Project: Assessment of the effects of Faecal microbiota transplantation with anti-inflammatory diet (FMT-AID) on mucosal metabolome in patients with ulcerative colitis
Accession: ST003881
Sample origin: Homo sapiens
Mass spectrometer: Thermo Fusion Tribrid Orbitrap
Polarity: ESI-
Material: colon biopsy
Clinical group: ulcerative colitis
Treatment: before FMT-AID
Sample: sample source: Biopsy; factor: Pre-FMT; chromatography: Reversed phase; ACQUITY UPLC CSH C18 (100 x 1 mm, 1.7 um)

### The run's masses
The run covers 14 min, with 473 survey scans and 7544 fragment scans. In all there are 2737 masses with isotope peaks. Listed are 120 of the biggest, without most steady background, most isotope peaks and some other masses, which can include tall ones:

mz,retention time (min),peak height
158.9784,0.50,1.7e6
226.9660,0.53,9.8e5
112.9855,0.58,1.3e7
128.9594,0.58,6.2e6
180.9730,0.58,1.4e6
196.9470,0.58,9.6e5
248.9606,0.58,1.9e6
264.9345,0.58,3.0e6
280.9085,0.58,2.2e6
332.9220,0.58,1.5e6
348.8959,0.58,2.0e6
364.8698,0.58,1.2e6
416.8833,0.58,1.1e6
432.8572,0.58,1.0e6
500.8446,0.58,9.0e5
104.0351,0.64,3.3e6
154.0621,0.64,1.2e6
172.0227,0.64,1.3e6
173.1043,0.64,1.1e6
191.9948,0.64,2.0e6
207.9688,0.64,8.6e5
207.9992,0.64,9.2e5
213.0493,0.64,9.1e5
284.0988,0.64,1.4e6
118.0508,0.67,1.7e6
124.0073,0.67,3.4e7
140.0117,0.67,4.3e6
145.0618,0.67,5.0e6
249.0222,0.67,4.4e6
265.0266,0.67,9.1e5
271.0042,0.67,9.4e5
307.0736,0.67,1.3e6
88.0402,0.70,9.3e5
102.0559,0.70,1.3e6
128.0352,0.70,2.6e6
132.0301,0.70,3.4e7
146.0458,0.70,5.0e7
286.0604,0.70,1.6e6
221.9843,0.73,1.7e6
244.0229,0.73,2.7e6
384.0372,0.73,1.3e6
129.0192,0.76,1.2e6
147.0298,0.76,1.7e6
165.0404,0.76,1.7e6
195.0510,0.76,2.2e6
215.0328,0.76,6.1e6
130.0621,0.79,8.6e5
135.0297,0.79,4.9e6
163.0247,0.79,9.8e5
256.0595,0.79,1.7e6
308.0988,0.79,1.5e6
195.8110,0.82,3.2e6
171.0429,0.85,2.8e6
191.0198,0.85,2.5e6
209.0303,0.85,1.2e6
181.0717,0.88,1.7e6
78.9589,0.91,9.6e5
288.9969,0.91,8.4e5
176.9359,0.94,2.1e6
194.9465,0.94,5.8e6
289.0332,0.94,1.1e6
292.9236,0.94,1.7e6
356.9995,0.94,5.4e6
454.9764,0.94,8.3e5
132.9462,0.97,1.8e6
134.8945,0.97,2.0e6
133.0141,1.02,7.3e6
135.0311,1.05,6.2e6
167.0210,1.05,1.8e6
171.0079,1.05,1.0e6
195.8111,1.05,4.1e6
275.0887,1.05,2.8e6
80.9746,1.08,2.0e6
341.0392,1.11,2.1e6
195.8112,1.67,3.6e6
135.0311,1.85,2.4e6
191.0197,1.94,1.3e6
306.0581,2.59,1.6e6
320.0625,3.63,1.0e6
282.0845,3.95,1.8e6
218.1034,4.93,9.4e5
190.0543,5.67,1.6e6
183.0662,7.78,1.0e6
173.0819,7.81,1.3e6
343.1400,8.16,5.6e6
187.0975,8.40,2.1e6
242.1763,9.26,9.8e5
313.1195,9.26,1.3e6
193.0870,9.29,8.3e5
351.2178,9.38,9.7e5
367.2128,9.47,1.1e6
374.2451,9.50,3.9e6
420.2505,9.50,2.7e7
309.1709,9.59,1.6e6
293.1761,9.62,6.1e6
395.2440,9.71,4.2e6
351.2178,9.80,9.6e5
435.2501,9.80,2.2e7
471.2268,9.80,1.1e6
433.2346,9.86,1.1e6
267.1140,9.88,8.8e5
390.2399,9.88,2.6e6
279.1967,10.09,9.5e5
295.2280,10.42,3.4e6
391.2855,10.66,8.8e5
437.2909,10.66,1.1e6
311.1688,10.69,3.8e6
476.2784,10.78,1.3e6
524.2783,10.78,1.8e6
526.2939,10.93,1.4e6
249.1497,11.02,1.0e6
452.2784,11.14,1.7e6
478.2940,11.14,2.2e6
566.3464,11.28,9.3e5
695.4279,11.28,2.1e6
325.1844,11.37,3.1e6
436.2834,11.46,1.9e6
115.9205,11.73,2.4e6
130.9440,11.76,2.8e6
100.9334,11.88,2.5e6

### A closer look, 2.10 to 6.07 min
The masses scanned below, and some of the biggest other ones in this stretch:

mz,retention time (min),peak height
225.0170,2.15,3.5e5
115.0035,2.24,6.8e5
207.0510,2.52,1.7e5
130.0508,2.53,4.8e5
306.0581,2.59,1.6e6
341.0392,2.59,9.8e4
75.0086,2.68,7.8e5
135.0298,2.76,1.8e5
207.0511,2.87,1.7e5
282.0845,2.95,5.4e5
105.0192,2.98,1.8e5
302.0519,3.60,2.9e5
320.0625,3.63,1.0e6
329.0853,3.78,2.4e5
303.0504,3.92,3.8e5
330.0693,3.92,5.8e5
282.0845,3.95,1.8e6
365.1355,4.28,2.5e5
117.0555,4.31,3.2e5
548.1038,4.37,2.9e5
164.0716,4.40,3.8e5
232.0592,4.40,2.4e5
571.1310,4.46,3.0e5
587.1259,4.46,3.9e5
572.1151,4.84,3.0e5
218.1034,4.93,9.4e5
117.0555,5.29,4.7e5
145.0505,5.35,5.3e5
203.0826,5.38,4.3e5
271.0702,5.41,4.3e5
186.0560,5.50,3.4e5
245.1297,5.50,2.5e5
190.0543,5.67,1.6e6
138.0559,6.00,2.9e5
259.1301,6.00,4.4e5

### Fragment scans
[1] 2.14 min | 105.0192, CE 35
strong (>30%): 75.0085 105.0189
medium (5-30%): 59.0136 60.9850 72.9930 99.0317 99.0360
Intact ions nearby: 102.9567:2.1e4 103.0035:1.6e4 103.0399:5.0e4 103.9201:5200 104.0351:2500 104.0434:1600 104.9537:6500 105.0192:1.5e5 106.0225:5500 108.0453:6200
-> Composition C3H5O4-; not identified further.
Assigned peaks:
  59.0136: C2H3O2-
  72.9930: C2HO3-
  75.0085: C2H3O3-
  105.0189: precursor

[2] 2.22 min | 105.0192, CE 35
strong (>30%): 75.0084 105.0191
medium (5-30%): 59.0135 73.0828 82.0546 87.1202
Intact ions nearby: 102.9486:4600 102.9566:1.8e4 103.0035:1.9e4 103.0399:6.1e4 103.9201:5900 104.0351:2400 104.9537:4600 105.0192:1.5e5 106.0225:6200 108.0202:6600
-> Composition C3H5O4-; not identified further.
Assigned peaks:
  59.0135: C2H3O2-
  75.0084: C2H3O3-
  105.0191: precursor

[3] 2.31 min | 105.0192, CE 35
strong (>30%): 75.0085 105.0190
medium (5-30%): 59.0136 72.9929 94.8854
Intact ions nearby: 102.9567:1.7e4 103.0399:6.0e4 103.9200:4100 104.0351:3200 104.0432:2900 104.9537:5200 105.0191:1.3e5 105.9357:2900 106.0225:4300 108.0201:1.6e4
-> Composition C3H5O4-; not identified further.
Assigned peaks:
  59.0136: C2H3O2-
  72.9929: C2HO3-
  75.0085: C2H3O3-
  105.0190: precursor

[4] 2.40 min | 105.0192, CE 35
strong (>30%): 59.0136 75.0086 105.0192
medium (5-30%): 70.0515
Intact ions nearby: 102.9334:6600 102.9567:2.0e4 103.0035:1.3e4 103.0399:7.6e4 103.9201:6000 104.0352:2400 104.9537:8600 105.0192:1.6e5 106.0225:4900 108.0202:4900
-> Composition C3H5O4-; not identified further.
Assigned peaks:
  59.0136: C2H3O2-
  75.0086: C2H3O3-
  105.0192: precursor

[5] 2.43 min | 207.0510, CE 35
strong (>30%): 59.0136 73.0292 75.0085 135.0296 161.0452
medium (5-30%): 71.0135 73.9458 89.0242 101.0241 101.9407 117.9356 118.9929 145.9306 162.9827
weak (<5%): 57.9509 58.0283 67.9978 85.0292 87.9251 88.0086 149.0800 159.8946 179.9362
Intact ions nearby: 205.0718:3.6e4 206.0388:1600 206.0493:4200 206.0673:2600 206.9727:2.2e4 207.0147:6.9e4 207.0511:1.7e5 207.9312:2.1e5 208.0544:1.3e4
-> Composition C7H11O7-; not identified further.
Assigned peaks:
  59.0136: C2H3O2-
  71.0135: C3H3O2-
  73.0292: C3H5O2-
  75.0085: C2H3O3-
  89.0242: C3H5O3-
  101.0241: C4H5O3-
  135.0296: C4H7O5-
  161.0452: C6H9O5-

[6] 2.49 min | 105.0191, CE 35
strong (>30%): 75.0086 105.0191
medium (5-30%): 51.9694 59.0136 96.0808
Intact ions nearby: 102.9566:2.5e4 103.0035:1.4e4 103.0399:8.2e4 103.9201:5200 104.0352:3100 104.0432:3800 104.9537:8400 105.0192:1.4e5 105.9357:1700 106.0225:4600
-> Composition C3H5O4-; not identified further.
Assigned peaks:
  59.0136: C2H3O2-
  75.0086: C2H3O3-
  105.0191: precursor

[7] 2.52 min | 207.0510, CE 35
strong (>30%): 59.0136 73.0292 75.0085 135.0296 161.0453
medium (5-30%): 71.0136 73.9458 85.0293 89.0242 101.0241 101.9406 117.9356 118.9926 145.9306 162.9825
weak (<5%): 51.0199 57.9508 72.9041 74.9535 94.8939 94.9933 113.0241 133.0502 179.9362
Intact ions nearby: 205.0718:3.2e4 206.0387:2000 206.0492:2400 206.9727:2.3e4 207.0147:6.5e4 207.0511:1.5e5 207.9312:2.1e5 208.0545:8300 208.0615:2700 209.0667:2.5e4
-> Composition C7H11O7-; not identified further.
Assigned peaks:
  59.0136: C2H3O2-
  71.0136: C3H3O2-
  73.0292: C3H5O2-
  75.0085: C2H3O3-
  85.0293: C4H5O2-
  89.0242: C3H5O3-
  101.0241: C4H5O3-
  133.0502: C5H9O4-
  135.0296: C4H7O5-
  161.0453: C6H9O5-

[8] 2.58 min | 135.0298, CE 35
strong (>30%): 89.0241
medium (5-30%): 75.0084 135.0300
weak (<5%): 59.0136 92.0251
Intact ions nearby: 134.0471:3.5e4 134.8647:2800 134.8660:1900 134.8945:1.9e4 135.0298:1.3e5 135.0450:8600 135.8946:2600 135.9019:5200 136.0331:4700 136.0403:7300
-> Composition C4H7O5-; not identified further.
Assigned peaks:
  59.0136: C2H3O2-
  75.0084: C2H3O3-
  89.0241: C3H5O3-
  135.0300: precursor

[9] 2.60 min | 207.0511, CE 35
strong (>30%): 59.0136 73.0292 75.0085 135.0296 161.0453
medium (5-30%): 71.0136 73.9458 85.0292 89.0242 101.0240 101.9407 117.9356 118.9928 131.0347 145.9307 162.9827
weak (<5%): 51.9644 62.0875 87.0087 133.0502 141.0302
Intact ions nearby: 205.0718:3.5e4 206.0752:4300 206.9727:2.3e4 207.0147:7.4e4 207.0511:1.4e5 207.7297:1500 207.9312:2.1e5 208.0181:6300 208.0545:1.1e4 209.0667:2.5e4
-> Composition C7H11O7-; not identified further.
Assigned peaks:
  59.0136: C2H3O2-
  71.0136: C3H3O2-
  73.0292: C3H5O2-
  75.0085: C2H3O3-
  85.0292: C4H5O2-
  89.0242: C3H5O3-
  101.0240: C4H5O3-
  131.0347: C5H7O4-
  135.0296: C4H7O5-
  161.0453: C6H9O5-

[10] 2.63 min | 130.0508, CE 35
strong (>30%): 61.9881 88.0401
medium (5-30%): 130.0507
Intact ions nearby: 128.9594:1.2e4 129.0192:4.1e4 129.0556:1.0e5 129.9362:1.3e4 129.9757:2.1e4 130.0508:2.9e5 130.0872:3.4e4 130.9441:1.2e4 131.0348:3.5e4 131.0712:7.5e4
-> Composition C5H8NO3-; not identified further.
Assigned peaks:
  88.0401: C3H6NO2-
  130.0507: precursor

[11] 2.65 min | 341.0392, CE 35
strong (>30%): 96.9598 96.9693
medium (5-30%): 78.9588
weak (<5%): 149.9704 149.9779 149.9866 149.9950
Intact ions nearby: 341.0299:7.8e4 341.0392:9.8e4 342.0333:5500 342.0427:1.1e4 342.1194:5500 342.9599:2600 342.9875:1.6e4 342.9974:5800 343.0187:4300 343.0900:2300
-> Likely inorganic or metal-containing ion.

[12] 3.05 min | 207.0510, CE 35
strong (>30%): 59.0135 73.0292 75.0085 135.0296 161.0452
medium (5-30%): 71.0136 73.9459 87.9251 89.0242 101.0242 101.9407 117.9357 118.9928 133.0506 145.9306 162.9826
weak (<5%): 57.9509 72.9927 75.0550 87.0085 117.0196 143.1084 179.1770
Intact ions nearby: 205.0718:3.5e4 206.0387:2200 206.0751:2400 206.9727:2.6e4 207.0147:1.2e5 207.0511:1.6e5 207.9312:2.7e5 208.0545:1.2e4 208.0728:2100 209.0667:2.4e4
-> Composition C7H11O7-; not identified further.
Assigned peaks:
  59.0135: C2H3O2-
  71.0136: C3H3O2-
  73.0292: C3H5O2-
  75.0085: C2H3O3-
  89.0242: C3H5O3-
  101.0242: C4H5O3-
  133.0506: C5H9O4-
  135.0296: C4H7O5-
  161.0452: C6H9O5-

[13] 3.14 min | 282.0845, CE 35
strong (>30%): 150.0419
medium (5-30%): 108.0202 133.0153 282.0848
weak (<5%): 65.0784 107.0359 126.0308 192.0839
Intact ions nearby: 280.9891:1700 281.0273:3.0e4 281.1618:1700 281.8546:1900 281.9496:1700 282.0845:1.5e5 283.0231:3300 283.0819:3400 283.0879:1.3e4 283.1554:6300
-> C10H13N5O5, seen as [M-H]-. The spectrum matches Guanosine, N=c1nc(O)c2ncn(C3OC(CO)C(O)C3O)c2[nH]1 (MSI level 2).
Assigned peaks:
  107.0359: C4H3N4-
  108.0202: C4H2N3O-
  126.0308: C4H4N3O2-
  150.0419: C5H4N5O- (*n1cnc2c(O)nc(=N)[nH]c21)
  282.0848: precursor

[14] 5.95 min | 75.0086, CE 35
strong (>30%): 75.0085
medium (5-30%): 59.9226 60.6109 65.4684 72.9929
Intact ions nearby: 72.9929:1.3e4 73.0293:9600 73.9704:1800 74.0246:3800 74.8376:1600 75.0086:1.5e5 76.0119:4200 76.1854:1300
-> Composition C2H3O3-; not identified further. This ion alone may not settle the call.

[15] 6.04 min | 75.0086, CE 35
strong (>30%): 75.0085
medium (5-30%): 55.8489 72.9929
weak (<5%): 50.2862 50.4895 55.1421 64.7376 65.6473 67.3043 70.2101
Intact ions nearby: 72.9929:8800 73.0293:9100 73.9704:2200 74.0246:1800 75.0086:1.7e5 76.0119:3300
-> Composition C2H3O3-; not identified further. This scan alone may not settle the call.

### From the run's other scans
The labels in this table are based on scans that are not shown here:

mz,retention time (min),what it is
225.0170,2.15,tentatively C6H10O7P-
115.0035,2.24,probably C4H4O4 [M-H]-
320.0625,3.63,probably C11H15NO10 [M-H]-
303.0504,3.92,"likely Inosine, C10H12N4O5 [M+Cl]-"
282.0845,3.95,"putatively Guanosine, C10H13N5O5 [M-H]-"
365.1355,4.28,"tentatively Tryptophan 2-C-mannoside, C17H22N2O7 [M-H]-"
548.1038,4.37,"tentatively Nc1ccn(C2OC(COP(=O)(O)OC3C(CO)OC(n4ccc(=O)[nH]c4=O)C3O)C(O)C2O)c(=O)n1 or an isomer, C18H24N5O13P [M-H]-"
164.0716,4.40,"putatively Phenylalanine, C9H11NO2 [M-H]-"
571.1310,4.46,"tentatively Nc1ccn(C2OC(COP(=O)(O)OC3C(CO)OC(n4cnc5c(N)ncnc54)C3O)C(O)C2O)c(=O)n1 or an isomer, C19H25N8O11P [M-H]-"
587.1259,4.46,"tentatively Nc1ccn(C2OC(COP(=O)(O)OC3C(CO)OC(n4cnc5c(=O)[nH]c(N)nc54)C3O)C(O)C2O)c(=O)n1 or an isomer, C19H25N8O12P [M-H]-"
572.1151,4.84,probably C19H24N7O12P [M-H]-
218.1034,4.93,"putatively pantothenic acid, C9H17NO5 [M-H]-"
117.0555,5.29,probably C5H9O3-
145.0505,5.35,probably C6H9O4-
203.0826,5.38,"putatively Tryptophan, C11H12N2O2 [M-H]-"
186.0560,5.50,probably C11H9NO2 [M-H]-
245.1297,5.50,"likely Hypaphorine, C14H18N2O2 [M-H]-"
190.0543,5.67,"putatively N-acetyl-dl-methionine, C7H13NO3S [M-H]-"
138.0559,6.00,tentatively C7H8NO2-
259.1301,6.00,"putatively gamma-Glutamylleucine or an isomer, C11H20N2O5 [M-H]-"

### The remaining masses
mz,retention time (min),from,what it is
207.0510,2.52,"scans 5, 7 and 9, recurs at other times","C7H11O7- (perhaps background, or a peak's tail)"
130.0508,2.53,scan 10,C5H8NO3-
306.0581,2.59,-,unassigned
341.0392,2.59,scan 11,probably an inorganic or metal-containing ion
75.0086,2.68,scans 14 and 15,probably C2H3O3-
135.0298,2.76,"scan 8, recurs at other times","C4H7O5- (perhaps background, or a peak's tail)"
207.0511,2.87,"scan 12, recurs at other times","C7H11O7- (perhaps background, or a peak's tail)"
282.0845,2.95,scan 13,"putatively Guanosine, C10H13N5O5 [M-H]-"
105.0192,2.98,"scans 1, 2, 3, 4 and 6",C3H5O4-
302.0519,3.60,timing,probably [M-H-H2O]- of the molecule that gives 320.0625 (C11H15NO10)
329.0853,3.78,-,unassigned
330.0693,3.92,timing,probably [M+NO3]- of the molecule that gives 303.0504 (likely Inosine)
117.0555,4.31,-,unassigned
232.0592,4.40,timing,probably [M-H+HCOONa]- of the molecule that gives 164.0716 (putatively Phenylalanine)
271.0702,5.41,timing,probably [M-H+HCOONa]- of the molecule that gives 203.0826 (putatively Tryptophan)

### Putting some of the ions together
- At 3.63 min, 2 masses probably come from one molecule, C11H15NO10: 320.0625 [M-H]- and 302.0519 [M-H-H2O]-.
- At 3.92 min, 2 masses probably come from one molecule, likely Inosine (C10H12N4O5): 303.0504 [M+Cl]- and 330.0693 [M+NO3]-.
- At 4.40 min, 2 masses probably come from one molecule, putatively Phenylalanine (C9H11NO2): 164.0716 [M-H]- and 232.0592 [M-H+HCOONa]-.
- At 5.38 min, 2 masses probably come from one molecule, putatively Tryptophan (C11H12N2O2): 203.0826 [M-H]- and 271.0702 [M-H+HCOONa]-.